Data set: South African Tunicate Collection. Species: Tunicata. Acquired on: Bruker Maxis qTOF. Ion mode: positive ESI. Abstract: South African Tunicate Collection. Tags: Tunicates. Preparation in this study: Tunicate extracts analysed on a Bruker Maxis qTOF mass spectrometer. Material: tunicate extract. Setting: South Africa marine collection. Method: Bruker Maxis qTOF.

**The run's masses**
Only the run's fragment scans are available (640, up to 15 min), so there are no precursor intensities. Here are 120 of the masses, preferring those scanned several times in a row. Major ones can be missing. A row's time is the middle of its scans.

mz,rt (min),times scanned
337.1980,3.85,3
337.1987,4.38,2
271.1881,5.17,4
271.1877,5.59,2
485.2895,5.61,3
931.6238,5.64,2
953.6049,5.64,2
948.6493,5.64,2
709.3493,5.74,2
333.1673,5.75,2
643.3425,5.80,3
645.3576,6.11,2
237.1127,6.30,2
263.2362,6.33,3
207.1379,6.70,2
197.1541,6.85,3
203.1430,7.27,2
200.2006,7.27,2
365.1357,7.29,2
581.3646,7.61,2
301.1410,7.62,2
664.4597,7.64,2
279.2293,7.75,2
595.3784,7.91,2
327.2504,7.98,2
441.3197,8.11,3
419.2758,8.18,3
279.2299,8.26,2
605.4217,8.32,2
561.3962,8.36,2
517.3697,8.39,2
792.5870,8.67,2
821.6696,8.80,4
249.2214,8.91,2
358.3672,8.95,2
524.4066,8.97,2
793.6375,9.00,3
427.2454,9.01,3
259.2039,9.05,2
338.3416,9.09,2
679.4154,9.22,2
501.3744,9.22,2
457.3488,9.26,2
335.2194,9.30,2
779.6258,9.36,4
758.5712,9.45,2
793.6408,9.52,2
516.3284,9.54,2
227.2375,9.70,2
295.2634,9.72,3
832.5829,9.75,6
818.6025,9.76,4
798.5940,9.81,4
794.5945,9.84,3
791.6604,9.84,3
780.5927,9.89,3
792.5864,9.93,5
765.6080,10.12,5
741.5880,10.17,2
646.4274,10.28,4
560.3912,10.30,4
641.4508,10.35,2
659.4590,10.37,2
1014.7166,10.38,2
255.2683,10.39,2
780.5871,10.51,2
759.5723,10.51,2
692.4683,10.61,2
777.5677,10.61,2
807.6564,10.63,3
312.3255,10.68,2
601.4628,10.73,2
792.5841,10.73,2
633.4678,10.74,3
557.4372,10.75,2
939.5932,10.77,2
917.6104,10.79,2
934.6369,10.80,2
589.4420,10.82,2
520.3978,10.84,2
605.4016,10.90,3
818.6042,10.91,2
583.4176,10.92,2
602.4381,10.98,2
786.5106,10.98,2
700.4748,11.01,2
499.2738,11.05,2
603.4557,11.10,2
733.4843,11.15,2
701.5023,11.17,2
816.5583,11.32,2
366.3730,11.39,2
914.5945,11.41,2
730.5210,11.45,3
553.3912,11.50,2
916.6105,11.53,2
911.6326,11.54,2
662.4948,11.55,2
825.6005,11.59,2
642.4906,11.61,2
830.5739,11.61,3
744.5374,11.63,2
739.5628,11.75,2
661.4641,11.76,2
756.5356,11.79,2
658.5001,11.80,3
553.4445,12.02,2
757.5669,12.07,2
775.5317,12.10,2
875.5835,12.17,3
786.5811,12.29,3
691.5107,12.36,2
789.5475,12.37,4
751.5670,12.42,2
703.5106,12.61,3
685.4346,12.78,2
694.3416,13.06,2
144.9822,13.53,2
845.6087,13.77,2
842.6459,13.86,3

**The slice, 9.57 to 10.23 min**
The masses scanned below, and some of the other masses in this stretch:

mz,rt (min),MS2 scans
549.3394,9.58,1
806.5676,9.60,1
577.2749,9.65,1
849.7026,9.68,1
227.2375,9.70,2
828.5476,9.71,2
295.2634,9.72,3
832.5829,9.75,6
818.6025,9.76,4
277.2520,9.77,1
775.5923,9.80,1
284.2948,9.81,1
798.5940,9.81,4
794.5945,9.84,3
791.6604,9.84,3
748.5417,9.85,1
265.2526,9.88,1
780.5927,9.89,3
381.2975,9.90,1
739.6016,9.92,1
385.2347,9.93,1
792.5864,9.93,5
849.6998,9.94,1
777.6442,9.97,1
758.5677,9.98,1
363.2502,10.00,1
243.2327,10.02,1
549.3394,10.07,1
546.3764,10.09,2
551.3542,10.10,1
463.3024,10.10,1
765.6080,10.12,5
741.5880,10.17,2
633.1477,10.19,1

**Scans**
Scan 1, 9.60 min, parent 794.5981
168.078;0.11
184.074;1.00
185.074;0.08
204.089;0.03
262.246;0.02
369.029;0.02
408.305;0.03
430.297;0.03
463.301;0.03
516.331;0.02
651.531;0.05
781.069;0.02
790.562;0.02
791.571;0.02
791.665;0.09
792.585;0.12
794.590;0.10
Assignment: C46H85NO7P+; most likely C46H84NO7P as [M+H]+. No structure assigned. This scan alone may not settle the call. (p = 0.88).
Fragment ions: 184.074 C5H15NO4P+; 168.078 C5H15NO3P+

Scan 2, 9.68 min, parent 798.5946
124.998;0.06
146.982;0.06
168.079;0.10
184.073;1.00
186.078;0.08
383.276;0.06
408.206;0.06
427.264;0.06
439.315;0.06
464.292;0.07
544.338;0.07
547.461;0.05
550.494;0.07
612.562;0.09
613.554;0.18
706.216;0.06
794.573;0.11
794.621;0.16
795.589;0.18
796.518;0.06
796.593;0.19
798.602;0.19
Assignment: Ion formula probably C45H85NO8P+.
Fragment ions: 798.602 C45H85NO8P+ precursor; 613.554 C41H73O3+; 550.494 C31H69NO4P+; 544.338 C28H51NO7P+; 383.276 C29H35+; 184.073 C5H15NO4P+; 168.079 C5H15NO3P+

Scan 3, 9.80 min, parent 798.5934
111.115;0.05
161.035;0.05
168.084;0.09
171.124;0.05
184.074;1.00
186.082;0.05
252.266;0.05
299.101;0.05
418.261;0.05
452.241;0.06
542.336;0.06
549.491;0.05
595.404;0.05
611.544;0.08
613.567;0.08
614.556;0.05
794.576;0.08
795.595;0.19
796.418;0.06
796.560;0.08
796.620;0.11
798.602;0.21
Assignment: Ion formula probably C45H85NO8P+.
Fragment ions: 798.602 C45H85NO8P+ precursor; 613.567 C38H78O3P+; 549.491 C35H65O4+; 452.241 C20H39NO8P+; 418.261 C24H36NO5+; 184.074 C5H15NO4P+

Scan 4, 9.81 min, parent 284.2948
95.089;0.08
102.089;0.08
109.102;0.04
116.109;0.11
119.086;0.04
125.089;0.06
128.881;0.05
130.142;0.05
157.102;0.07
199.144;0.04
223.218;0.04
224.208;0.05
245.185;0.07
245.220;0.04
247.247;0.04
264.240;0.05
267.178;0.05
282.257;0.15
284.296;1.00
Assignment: Ion formula probably C18H38NO+. This scan alone may not settle the call.

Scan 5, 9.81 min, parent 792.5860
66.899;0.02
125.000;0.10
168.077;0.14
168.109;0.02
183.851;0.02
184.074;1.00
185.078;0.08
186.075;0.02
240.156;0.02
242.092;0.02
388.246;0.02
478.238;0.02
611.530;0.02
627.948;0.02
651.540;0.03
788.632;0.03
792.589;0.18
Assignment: Level 3: PC O-38:6 | C46H82NO7P | [M+H]+.
Fragment ions: 792.589 C46H83NO7P+ precursor; 184.074 C5H15NO4P+; 125.000 C2H6O4P+

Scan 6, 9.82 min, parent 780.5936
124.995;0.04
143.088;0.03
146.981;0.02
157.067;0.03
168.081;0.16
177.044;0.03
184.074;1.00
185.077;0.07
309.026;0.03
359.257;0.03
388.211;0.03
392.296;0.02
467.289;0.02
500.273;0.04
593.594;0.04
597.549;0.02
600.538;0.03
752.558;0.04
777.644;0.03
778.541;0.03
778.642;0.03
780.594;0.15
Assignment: Ion formula probably C45H83NO7P+.
Fragment ions: 780.594 C45H83NO7P+ precursor; 184.074 C5H15NO4P+; 168.081 C12H10N+

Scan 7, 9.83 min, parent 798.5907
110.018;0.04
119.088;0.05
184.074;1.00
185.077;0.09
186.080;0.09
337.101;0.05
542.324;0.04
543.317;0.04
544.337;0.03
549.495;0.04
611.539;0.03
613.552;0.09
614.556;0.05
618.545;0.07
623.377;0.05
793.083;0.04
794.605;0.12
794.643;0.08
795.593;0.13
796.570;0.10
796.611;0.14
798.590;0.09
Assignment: Ion formula probably C43H86NNaO8P+. This ion alone may not settle the call. (p = 0.71).
Fragment ions: 542.324 C26H50NNaO7P+

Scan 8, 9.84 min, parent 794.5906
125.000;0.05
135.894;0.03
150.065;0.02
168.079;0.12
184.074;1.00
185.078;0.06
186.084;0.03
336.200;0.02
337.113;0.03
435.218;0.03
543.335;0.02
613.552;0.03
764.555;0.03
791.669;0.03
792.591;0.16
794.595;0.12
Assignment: Ion formula probably C46H83NO7P+. The selected precursor is its M+2 isotope peak. (p = 0.58)

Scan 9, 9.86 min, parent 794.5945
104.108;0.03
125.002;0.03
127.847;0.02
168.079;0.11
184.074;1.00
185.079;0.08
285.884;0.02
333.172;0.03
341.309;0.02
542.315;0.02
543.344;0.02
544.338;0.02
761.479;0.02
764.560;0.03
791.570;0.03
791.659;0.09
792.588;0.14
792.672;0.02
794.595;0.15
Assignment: A weak lead: PC O-38:6, C46H82NO7P, [M+H]+. The selected precursor is its M+2 isotope peak. (p = 0.57)

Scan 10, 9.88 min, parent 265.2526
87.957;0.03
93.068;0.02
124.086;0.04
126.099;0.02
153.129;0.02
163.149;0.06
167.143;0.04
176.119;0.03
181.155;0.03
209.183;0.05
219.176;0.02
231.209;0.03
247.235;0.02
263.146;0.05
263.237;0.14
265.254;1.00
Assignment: The ion is C18H33O+. This scan alone may not settle the call.

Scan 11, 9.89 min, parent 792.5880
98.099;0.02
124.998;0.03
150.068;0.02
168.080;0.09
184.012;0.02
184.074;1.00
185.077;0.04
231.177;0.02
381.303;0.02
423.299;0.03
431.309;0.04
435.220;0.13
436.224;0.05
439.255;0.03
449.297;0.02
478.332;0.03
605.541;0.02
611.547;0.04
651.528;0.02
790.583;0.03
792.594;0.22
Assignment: Lipid: PC O-38:6 (C46H82NO7P, [M+H]+).
Fragment ions: 792.594 C46H83NO7P+ precursor; 184.074 C5H15NO4P+

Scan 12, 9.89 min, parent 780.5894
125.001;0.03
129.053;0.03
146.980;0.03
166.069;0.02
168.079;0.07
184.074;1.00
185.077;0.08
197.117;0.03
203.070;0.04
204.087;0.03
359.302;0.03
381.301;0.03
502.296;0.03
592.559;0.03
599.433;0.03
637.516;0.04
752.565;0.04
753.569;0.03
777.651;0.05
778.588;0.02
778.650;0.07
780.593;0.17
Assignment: C45H83NO7P+; most likely C45H82NO7P as [M+H]+. No structure assigned. (p = 0.74).
Fragment ions: 780.593 C45H83NO7P+ precursor; 184.074 C5H15NO4P+; 168.079 C5H15NO3P+

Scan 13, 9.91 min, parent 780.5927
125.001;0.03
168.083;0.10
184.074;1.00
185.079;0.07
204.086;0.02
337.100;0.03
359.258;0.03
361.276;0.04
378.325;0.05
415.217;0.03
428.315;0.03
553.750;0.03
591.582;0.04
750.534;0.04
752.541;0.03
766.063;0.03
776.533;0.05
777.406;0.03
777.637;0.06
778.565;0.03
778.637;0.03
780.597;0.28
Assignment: The ion is C45H83NO7P+. (p = 0.91). Likely class: Glycerophospholipids. This scan alone may not settle the call.
Fragment ions: 780.597 C45H83NO7P+ precursor; 184.074 C5H15NO4P+

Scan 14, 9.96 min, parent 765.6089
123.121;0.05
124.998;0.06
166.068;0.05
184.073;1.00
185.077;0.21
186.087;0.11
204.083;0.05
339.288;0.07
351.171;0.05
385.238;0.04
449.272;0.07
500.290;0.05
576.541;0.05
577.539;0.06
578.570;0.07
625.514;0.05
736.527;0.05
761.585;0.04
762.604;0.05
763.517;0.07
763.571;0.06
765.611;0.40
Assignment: Likely the lipid PC 33:0 (C41H82NO8P, [M+NH4]+). (p = 0.74).
Fragment ions: 765.611 C41H86N2O8P+ precursor; 625.514 C34H74O7P+; 339.288 C21H39O3+; 184.073 C5H15NO4P+; 124.998 C4HN2O3+

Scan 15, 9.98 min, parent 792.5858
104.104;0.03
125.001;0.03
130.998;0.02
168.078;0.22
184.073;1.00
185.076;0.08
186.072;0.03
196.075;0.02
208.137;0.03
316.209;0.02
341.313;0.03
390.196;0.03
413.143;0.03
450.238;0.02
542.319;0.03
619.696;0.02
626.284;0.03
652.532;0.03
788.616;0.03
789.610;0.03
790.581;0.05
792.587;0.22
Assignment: Level 3: PC O-38:6 | C46H82NO7P | [M+H]+. Sum composition; the individual chains are not resolved.
Fragment ions: 792.587 C46H83NO7P+ precursor; 184.073 C5H15NO4P+; 168.078 C5H15NO3P+

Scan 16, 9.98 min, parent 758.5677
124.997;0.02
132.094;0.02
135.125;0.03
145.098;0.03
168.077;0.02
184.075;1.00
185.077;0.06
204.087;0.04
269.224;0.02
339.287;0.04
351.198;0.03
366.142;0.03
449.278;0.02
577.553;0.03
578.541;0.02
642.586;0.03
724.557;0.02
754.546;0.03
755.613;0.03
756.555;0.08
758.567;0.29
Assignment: [M+H]+ of PC 34:2, C42H80NO8P (rule-based lipid annotation).
Fragment ions: 758.567 C42H81NO8P+ precursor; 204.087 C8H14NO5+

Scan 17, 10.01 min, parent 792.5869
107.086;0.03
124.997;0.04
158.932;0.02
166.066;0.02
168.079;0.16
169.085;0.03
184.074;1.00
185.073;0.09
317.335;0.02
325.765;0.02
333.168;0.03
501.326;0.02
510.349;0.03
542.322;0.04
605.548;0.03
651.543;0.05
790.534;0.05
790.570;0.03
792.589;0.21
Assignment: Level 3: PC O-38:6 | C46H82NO7P | [M+H]+.
Fragment ions: 792.589 C46H83NO7P+ precursor; 184.074 C5H15NO4P+; 168.079 C5H15NO3P+

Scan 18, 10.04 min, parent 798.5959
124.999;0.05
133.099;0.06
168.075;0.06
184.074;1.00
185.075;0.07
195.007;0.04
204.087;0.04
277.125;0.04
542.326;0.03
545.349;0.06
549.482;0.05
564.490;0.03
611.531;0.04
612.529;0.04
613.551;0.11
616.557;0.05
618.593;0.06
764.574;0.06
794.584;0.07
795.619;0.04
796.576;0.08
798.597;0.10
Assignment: Ion formula probably C45H85NO8P+. (p = 0.74).
Fragment ions: 798.597 C45H85NO8P+ precursor; 618.593 C37H81NO3P+; 277.125 C19H17O2+; 204.087 C8H14NO5+; 184.074 C5H15NO4P+; 124.999 C2H6O4P+

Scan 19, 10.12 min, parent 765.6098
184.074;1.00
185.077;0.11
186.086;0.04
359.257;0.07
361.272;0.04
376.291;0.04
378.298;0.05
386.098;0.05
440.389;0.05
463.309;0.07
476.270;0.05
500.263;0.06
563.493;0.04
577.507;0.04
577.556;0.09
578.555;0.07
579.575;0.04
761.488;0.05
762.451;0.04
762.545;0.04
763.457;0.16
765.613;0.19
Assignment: Likely the lipid PC 33:0 (C41H82NO8P, [M+NH4]+). (p = 0.74).
Fragment ions: 765.613 C41H86N2O8P+ precursor; 577.556 C38H73O3+; 184.074 C5H15NO4P+

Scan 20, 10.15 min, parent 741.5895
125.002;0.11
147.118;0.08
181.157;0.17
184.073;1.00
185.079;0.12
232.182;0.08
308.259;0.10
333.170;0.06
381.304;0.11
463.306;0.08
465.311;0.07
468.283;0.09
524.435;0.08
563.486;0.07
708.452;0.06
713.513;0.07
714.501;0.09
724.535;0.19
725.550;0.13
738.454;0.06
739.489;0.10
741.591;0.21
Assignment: Ion formula probably C42H82N2O6P+. (p = 0.74).
Fragment ions: 741.591 C42H82N2O6P+ precursor; 563.486 C39H63O2+; 465.311 C22H46N2O6P+; 308.259 C19H34NO2+; 184.073 C5H15NO4P+; 147.118 C11H15+

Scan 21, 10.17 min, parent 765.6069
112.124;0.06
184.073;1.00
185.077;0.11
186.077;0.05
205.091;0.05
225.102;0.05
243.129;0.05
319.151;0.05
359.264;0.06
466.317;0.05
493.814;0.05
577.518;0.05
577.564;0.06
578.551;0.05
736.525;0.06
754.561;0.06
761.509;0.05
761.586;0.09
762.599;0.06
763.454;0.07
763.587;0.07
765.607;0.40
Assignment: A weak lead: PC 33:0, C41H82NO8P, [M+NH4]+. This scan alone may not settle the call. (p = 0.68).
Fragment ions: 765.607 C41H86N2O8P+ precursor; 578.551 C37H72NO3+; 577.564 C37H73N2O2+; 225.102 C14H13N2O+; 184.073 C5H15NO4P+

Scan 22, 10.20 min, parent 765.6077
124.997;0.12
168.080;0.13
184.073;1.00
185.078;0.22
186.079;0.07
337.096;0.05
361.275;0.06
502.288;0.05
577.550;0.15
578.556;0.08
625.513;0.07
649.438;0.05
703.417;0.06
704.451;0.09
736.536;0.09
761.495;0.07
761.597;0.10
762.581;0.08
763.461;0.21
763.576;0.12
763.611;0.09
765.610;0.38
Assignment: A weak lead: PC 33:0, C41H82NO8P, [M+NH4]+. This scan alone may not settle the call. (p = 0.64).
Fragment ions: 765.610 C41H86N2O8P+ precursor; 625.513 C34H74O7P+; 184.073 C5H15NO4P+

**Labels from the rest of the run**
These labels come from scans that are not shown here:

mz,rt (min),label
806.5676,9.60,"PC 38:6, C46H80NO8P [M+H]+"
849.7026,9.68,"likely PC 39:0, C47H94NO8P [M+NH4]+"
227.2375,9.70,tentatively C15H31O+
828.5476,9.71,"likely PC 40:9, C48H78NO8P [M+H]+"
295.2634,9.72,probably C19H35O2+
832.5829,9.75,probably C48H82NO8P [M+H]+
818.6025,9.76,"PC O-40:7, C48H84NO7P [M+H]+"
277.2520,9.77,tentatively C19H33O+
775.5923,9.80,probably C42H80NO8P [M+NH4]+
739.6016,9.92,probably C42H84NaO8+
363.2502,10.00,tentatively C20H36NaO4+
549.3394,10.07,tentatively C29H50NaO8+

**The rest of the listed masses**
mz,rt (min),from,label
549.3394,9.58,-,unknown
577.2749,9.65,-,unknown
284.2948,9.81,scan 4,tentatively C18H38NO+
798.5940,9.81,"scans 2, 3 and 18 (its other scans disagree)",tentatively C45H85NO8P+
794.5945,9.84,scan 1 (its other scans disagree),probably C46H84NO7P [M+H]+
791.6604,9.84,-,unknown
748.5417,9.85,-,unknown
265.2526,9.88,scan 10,probably C18H33O+
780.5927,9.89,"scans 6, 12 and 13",probably C45H82NO7P [M+H]+
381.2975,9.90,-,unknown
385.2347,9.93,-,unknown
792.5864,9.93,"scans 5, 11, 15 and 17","PC O-38:6, C46H82NO7P [M+H]+"
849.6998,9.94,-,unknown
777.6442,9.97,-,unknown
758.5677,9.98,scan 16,"PC 34:2, C42H80NO8P [M+H]+"
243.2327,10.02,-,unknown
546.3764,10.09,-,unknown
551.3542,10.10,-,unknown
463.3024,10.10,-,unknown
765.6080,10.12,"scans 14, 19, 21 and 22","likely PC 33:0, C41H82NO8P [M+NH4]+"
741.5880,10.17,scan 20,tentatively C42H82N2O6P+
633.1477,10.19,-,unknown